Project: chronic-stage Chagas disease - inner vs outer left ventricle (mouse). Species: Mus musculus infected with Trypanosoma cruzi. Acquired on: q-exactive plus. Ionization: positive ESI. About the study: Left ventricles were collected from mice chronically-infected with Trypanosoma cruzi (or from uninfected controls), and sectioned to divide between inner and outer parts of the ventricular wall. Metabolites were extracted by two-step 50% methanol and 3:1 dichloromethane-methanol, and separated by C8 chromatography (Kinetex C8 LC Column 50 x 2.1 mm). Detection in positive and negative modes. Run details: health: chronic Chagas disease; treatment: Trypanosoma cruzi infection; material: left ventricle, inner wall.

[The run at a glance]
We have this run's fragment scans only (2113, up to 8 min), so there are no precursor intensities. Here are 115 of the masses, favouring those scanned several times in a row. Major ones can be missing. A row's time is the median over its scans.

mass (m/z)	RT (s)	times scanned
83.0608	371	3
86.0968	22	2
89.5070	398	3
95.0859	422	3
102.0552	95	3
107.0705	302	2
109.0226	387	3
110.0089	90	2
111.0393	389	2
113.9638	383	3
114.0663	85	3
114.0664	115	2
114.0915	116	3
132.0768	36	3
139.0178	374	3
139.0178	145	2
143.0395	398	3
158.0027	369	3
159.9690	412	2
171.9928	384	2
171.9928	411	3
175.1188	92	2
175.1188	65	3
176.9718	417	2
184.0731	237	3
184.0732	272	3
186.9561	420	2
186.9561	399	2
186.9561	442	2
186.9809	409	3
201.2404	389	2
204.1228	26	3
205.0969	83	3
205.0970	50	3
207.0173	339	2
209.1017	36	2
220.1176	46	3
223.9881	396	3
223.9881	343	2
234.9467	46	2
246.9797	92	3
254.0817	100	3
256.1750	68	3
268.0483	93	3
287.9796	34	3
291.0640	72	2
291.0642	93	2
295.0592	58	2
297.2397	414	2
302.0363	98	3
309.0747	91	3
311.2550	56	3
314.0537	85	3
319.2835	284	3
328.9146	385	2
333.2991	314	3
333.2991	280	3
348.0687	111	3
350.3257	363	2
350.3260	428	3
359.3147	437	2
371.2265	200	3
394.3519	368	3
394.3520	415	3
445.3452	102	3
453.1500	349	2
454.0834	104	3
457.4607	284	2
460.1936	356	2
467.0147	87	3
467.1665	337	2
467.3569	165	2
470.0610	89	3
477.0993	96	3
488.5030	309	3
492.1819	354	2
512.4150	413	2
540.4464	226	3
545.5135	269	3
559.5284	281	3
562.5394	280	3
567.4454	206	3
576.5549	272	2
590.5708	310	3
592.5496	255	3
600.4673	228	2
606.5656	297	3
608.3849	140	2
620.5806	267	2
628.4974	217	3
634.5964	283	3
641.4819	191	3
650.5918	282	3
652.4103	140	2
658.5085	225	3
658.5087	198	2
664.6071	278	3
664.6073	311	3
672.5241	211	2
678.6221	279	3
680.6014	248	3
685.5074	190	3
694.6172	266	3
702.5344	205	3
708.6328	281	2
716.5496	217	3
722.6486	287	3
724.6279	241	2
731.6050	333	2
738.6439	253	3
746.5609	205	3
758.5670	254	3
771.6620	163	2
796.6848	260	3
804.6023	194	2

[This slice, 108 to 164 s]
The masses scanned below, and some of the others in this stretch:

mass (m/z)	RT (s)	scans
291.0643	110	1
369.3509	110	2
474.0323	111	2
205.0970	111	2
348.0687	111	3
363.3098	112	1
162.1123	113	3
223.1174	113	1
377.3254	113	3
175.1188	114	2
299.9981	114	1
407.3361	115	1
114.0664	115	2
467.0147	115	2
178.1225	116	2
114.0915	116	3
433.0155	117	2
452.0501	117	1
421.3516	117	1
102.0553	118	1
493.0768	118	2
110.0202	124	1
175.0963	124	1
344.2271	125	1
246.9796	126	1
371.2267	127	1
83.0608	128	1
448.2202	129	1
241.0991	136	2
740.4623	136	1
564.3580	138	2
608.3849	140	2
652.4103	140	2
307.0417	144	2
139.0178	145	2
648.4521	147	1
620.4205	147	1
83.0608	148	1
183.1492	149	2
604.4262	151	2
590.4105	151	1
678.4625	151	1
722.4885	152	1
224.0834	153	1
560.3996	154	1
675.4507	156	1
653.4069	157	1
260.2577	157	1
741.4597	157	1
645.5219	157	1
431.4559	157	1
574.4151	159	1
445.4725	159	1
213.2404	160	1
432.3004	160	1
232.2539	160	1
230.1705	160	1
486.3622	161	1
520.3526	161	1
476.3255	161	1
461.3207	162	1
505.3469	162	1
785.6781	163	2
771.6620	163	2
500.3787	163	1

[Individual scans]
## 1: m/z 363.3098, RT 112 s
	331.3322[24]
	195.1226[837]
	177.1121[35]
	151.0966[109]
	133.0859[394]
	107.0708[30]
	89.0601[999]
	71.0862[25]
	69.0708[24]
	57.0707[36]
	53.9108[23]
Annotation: Ion C20H43O5+, likely [M+H]+ of C20H42O5; structure open.
Assigned peaks: 195.1226 C8H19O5+; 151.0966 C6H15O4+

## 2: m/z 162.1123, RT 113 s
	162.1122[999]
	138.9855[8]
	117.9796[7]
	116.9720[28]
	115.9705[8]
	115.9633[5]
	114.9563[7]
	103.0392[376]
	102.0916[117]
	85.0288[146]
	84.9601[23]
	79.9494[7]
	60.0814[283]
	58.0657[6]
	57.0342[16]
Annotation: The ion is C7H16NO3+. Likely class: Organonitrogen compounds.
Assigned peaks: 162.1122 C7H16NO3+ precursor; 103.0392 C4H7O3+; 102.0916 C5H12NO+; 85.0288 C4H5O2+; 60.0814 C3H10N+; 57.0342 C3H5O+

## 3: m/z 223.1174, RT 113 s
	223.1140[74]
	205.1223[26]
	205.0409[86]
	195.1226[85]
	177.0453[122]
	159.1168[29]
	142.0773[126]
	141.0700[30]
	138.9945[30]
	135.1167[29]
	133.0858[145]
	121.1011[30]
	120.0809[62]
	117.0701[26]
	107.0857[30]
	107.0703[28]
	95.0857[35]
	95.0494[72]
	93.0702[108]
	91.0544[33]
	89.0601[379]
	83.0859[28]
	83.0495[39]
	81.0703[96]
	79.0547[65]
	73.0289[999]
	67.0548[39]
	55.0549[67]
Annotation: Ion C9H19O6+, likely [M+H]+ of C9H18O6; structure open.
Assigned peaks: 195.1226 C8H19O5+; 95.0494 C6H7O+; 93.0702 C7H9+; 89.0601 C4H9O2+; 81.0703 C6H9+; 79.0547 C6H7+; 73.0289 C3H5O2+; 55.0549 C4H7+
Chance of each structure for C9H18O6 [M+H]+: 2-[2-[2-(2-hydroxyethoxy)ethoxy]ethoxy]ethyl formate, O=COCCOCCOCCOCCO (0.58); other (0.42)

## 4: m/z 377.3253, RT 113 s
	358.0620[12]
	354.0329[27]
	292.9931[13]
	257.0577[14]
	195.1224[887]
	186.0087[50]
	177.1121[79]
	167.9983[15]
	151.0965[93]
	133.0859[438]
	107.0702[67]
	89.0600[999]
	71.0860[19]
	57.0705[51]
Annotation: Ion C21H45O5+, likely [M+H]+ of C21H44O5; structure open.
Assigned peaks: 195.1224 C8H19O5+; 151.0965 C6H15O4+; 107.0702 C4H11O3+; 57.0705 C4H9+
Chance of each structure for C21H44O5 [M+H]+: 2-[2-[2-(2-tridecoxyethoxy)ethoxy]ethoxy]ethanol, CCCCCCCCCCCCCOCCOCCOCCOCCO (0.46); 2-[2-[2-[2-(11-methyldodecoxy)ethoxy]ethoxy]ethoxy]ethanol, CC(C)CCCCCCCCCCOCCOCCOCCOCCO (0.03); other (0.51)

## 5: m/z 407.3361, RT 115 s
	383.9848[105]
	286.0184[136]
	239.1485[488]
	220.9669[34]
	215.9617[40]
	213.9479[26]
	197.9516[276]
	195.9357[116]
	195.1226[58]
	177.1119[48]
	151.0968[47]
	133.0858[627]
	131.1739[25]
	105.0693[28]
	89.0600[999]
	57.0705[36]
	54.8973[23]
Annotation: Formula C22H46O6, ion [M+H]+. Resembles Laureth-5 (C(COCCOCCOCCOCCO)OCCCCCCCCCCCC) but not peak for peak; possibly an isomer. Branching and double-bond position are not determined by this spectrum.
Assigned peaks: 239.1485 C10H23O6+; 195.1226 C8H19O5+; 151.0968 C6H15O4+; 57.0705 C4H9+

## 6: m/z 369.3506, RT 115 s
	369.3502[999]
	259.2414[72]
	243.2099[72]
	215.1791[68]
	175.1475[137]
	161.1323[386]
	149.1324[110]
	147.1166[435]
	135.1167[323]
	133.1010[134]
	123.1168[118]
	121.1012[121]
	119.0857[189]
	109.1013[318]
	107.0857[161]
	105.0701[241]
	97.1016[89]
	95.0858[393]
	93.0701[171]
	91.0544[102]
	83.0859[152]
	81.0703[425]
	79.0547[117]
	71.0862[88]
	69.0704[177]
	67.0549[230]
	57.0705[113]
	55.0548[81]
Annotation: The ion is C27H45+.
Assigned peaks: 369.3502 C27H45+ precursor; 259.2414 C19H31+; 215.1791 C16H23+; 175.1475 C13H19+; 161.1323 C12H17+; 149.1324 C11H17+; 147.1166 C11H15+; 135.1167 C10H15+; 123.1168 C9H15+; 121.1012 C9H13+; 119.0857 C9H11+; 109.1013 C8H13+; 107.0857 C8H11+; 105.0701 C8H9+; 97.1016 C7H13+; 95.0858 C7H11+; 93.0701 C7H9+; 91.0544 C7H7+; 83.0859 C6H11+; 81.0703 C6H9+; 79.0547 C6H7+; 71.0862 C5H11+; 69.0704 C5H9+; 67.0549 C5H7+; 57.0705 C4H9+; 55.0548 C4H7+

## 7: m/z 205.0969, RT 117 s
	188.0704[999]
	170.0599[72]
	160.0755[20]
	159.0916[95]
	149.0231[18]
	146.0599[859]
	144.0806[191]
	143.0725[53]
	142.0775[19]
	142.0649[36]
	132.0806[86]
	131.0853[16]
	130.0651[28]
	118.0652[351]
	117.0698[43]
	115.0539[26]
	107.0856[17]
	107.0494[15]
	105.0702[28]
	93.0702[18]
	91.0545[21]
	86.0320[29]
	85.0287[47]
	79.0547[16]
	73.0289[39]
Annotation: Tryptophan, C11H12N2O2, [M+H]+, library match (level 2). SMILES NC(Cc1c[nH]c2ccccc12)C(=O)O.
Assigned peaks: 188.0704 C11H10NO2+; 170.0599 C11H8NO+; 160.0755 C10H10NO+; 159.0916 C10H11N2+ tryptophan immonium; 146.0599 C9H8NO+; 144.0806 C10H10N+; 142.0649 C10H8N+; 132.0806 C9H10N+ (*Cc1c[nH]c2ccccc12); 130.0651 C9H8N+ indolylmethyl (quinolinium); 118.0652 C8H8N+ (*c1c[nH]c2ccccc12); 117.0698 C9H9+; 115.0539 C9H7+; 91.0545 C7H7+

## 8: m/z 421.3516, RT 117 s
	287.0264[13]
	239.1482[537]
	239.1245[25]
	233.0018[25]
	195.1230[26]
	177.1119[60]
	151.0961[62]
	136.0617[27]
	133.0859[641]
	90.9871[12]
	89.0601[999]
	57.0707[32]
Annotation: Ion C23H49O6+, likely [M+H]+ of C23H48O6; structure open.
Assigned peaks: 239.1482 C10H23O6+; 151.0961 C6H15O4+
Chance of each structure for C23H48O6 [M+H]+: 2-[2-[2-[2-(2-tridecoxyethoxy)ethoxy]ethoxy]ethoxy]ethanol, CCCCCCCCCCCCCOCCOCCOCCOCCOCCO (0.16); CCCCCCCCCCCC(C)OCCOCCOCCOCCOCCO (in silico) (0.08); other (0.76)

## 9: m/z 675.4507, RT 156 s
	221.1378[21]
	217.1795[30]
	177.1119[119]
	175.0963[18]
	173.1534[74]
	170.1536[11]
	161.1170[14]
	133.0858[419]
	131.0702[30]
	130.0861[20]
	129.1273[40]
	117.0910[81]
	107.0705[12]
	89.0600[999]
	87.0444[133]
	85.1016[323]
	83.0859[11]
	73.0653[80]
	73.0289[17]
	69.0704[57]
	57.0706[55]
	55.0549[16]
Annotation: Tentative composition C32H67O14+. Another ion of the same compound would help confirm this.
Assigned peaks: 173.1534 C10H21O2+; 117.0910 C6H13O2+; 89.0600 C4H9O2+; 87.0444 C4H7O2+; 85.1016 C6H13+; 73.0653 C4H9O+; 69.0704 C5H9+; 57.0706 C4H9+

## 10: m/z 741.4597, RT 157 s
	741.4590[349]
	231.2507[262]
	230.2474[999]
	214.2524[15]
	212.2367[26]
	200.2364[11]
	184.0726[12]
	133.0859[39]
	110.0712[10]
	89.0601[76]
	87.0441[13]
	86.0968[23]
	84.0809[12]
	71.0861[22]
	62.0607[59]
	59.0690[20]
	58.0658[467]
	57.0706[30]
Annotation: Tentative composition C34H70NaO15+. Another ion of the same compound would help confirm this. Some main peaks are unassigned, so the spectrum may be mixed.

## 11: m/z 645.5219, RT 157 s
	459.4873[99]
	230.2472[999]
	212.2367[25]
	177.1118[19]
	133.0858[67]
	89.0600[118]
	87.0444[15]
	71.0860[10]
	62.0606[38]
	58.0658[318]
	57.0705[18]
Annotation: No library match. No formula scored well. Fragments with one fitting formula: 89.0600 C4H9O2+, 58.0658 C3H8N+.

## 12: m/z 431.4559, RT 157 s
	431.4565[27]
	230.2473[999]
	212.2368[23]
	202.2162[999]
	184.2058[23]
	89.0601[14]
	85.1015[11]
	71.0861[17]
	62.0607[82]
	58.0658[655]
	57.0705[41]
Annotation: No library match. No formula scored well. Fragments with one fitting formula: 62.0607 C2H8NO+, 58.0658 C3H8N+.

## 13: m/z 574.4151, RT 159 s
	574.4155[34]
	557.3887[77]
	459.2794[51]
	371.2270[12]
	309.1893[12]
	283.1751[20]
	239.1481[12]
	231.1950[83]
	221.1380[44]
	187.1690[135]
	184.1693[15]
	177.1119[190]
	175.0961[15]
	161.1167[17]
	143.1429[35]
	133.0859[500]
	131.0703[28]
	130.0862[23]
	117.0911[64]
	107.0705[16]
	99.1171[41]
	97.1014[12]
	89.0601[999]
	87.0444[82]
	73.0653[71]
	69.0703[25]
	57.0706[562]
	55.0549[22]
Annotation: [M+NH4]+ of C27H56O11; best candidate, uncertain: CCCCCCCOCCOCCOCCOCCOCCOCCOCCOCCOCCOCCO.
Assigned peaks: 574.4155 C27H60NO11+ precursor; 557.3887 C27H57O11+; 459.2794 C20H43O11+; 231.1950 C13H27O3+; 221.1380 C10H21O5+; 187.1690 C11H23O2+; 117.0911 C6H13O2+; 99.1171 C7H15+; 89.0601 C4H9O2+; 87.0444 C4H7O2+; 73.0653 C4H9O+; 57.0706 C4H9+
Chance of each structure for C27H56O11 [M+NH4]+: CCCCCCCOCCOCCOCCOCCOCCOCCOCCOCCOCCOCCO (0.64); other (0.36)

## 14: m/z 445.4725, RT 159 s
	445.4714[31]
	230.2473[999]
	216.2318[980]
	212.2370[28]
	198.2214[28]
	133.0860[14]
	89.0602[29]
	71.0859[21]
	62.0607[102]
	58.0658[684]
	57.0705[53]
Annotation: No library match. No formula scored well. Fragments with one fitting formula: 62.0607 C2H8NO+, 58.0658 C3H8N+, 57.0705 C4H9+.

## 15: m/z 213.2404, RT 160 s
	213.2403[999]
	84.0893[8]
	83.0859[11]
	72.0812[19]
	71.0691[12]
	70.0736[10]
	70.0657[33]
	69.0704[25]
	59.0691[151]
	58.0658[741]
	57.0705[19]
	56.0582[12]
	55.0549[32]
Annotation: The ion is C14H30N+. What was isolated is the M+1 isotope of that ion.

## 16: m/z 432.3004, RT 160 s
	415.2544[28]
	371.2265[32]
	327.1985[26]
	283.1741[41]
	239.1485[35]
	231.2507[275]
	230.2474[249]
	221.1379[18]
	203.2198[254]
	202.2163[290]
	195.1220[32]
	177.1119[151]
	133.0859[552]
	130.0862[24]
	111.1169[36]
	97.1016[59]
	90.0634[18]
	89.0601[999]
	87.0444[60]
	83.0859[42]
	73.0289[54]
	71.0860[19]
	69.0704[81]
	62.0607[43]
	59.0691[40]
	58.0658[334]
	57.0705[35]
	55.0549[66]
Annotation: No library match. No formula scored well. Fragments with one fitting formula: 97.1016 C7H13+, 89.0601 C4H9O2+, 87.0444 C4H7O2+, 73.0289 C3H5O2+, 69.0704 C5H9+, 58.0658 C3H8N+, 55.0549 C4H7+. Possible markers: 89.0601 (polyethylene glycol unit).

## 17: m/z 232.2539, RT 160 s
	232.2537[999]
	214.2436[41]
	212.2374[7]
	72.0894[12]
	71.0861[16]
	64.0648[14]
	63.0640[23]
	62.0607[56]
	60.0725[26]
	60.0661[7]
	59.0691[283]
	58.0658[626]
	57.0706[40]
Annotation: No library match. No formula scored well.

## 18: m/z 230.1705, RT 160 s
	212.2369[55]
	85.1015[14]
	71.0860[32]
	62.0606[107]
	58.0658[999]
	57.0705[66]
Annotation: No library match. No formula scored well. Fragments with one fitting formula: 58.0658 C3H8N+, 57.0705 C4H9+.

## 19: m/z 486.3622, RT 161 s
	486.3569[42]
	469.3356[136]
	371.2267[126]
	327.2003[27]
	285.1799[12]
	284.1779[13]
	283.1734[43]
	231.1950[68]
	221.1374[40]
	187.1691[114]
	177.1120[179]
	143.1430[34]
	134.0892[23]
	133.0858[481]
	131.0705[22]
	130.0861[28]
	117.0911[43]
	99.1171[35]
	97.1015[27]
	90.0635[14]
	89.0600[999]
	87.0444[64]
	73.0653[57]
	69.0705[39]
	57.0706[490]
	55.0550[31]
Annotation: [M+NH4]+ of C23H48O9; best candidate, uncertain: CCCCCCCOCCOCCOCCOCCOCCOCCOCCOCCO. Likely class: Organooxygen compounds.
Assigned peaks: 469.3356 C23H49O9+; 371.2267 C16H35O9+; 231.1950 C13H27O3+; 187.1691 C11H23O2+; 117.0911 C6H13O2+; 89.0600 C4H9O2+; 87.0444 C4H7O2+; 73.0653 C4H9O+; 57.0706 C4H9+
Chance of each structure for C23H48O9 [M+NH4]+: CCCCCCCOCCOCCOCCOCCOCCOCCOCCOCCO (0.53); CCC(C)CCCOCCOCCOCCOCCOCCOCCOCCOCCO (0.03); other (0.44)

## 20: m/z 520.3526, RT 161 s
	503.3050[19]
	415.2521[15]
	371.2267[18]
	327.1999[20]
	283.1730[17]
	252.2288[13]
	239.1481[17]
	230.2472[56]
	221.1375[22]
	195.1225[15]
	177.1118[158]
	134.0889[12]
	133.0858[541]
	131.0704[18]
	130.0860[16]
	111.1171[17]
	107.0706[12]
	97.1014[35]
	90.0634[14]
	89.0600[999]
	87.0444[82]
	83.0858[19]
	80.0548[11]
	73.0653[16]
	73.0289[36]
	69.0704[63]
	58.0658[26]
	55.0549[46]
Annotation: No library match. No formula scored well. Fragments with one fitting formula: 89.0600 C4H9O2+, 87.0444 C4H7O2+, 69.0704 C5H9+. Possible markers: 89.0600 (polyethylene glycol unit).

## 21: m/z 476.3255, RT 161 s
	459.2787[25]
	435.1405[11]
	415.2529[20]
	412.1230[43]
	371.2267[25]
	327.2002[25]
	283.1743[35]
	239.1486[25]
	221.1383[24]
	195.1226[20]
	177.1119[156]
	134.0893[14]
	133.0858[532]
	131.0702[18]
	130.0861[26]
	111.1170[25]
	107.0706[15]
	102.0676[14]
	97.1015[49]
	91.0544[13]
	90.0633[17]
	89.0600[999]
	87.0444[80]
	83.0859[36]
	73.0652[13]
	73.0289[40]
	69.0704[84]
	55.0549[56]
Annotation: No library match. No formula scored well. Fragments with one fitting formula: 89.0600 C4H9O2+, 87.0444 C4H7O2+, 69.0704 C5H9+, 55.0549 C4H7+. Possible markers: 89.0600 (polyethylene glycol unit).

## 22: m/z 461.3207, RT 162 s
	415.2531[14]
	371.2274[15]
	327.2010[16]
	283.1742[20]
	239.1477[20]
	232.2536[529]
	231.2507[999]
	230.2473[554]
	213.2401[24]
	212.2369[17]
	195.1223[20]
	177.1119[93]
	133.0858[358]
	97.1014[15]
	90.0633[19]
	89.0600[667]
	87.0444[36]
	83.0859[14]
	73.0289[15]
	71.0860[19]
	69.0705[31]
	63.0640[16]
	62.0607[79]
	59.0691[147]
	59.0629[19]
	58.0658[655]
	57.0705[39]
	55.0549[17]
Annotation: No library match. No formula scored well. Fragments with one fitting formula: 89.0600 C4H9O2+, 62.0607 C2H8NO+, 58.0658 C3H8N+. Possible markers: 89.0600 (polyethylene glycol unit).

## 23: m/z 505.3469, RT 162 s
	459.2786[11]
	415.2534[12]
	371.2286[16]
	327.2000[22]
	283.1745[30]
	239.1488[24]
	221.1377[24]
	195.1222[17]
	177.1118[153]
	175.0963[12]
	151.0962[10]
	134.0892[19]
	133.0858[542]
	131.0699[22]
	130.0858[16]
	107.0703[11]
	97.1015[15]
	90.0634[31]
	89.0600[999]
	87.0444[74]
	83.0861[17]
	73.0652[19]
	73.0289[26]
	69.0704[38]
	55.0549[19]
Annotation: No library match. No formula scored well. Fragments with one fitting formula: 89.0600 C4H9O2+, 87.0444 C4H7O2+. Possible markers: 89.0600 (polyethylene glycol unit).

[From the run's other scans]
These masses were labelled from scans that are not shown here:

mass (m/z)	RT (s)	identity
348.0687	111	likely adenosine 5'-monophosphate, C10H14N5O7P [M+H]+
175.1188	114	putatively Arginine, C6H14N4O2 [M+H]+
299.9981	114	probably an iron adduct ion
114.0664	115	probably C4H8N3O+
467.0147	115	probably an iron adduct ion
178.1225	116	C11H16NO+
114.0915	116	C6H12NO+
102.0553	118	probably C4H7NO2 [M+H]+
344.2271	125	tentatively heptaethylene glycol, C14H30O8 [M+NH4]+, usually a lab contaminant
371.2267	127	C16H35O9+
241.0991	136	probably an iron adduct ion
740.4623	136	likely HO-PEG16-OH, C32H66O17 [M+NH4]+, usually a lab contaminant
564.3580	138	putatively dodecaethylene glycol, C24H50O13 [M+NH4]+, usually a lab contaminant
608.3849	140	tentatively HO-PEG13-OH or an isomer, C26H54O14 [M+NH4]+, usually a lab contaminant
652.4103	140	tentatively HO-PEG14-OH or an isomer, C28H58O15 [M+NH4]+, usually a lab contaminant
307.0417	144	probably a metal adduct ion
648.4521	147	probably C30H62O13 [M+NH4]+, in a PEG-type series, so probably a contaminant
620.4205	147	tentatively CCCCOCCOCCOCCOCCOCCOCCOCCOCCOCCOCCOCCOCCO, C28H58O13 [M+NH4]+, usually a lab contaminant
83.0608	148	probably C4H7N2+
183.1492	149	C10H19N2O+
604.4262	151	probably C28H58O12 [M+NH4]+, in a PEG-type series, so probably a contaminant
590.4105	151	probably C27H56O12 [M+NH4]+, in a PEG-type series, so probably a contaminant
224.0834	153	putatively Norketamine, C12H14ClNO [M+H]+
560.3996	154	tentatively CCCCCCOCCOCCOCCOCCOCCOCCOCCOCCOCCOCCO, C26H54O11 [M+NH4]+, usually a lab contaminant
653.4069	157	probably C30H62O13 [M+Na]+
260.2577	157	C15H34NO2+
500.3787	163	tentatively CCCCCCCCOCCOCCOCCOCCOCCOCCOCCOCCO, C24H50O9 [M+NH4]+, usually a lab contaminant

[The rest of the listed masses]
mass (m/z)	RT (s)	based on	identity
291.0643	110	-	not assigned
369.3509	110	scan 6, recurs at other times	C27H45+ (perhaps background, or a peak's tail)
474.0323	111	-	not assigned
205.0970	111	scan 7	putatively Tryptophan, C11H12N2O2 [M+H]+
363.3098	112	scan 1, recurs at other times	probably C20H42O5 [M+H]+ (perhaps background, or a peak's tail)
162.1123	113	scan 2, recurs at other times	C7H16NO3+ (perhaps background, or a peak's tail)
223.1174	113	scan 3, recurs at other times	probably C9H18O6 [M+H]+ (perhaps background, or a peak's tail)
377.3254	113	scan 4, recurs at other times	probably C21H44O5 [M+H]+ (perhaps background, or a peak's tail)
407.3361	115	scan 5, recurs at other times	tentatively Laureth-5 or an isomer, C22H46O6 [M+H]+, usually a lab contaminant (perhaps background, or a peak's tail)
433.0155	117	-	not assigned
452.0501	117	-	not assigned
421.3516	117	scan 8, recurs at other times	probably C23H48O6 [M+H]+ (perhaps background, or a peak's tail)
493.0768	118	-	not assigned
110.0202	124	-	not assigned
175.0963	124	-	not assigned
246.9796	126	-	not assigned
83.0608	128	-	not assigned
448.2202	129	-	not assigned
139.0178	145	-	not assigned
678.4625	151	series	likely an ethoxylated polymer, in a series with steps of C2H4O
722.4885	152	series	likely an ethoxylated polymer, in a series with steps of C2H4O
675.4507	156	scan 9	tentatively C32H67O14+
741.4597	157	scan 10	tentatively C34H70NaO15+ (the spectrum may be mixed)
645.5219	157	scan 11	not assigned
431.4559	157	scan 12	not assigned
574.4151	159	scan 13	tentatively CCCCCCCOCCOCCOCCOCCOCCOCCOCCOCCOCCOCCO, C27H56O11 [M+NH4]+, usually a lab contaminant
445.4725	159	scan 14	not assigned
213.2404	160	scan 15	perhaps an isotope peak of C14H30N+
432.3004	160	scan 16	not assigned
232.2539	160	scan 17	not assigned
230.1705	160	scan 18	not assigned
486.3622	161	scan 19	tentatively CCCCCCCOCCOCCOCCOCCOCCOCCOCCOCCO, C23H48O9 [M+NH4]+, usually a lab contaminant
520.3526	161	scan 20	not assigned
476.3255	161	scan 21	not assigned
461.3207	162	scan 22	not assigned
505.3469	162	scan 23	not assigned
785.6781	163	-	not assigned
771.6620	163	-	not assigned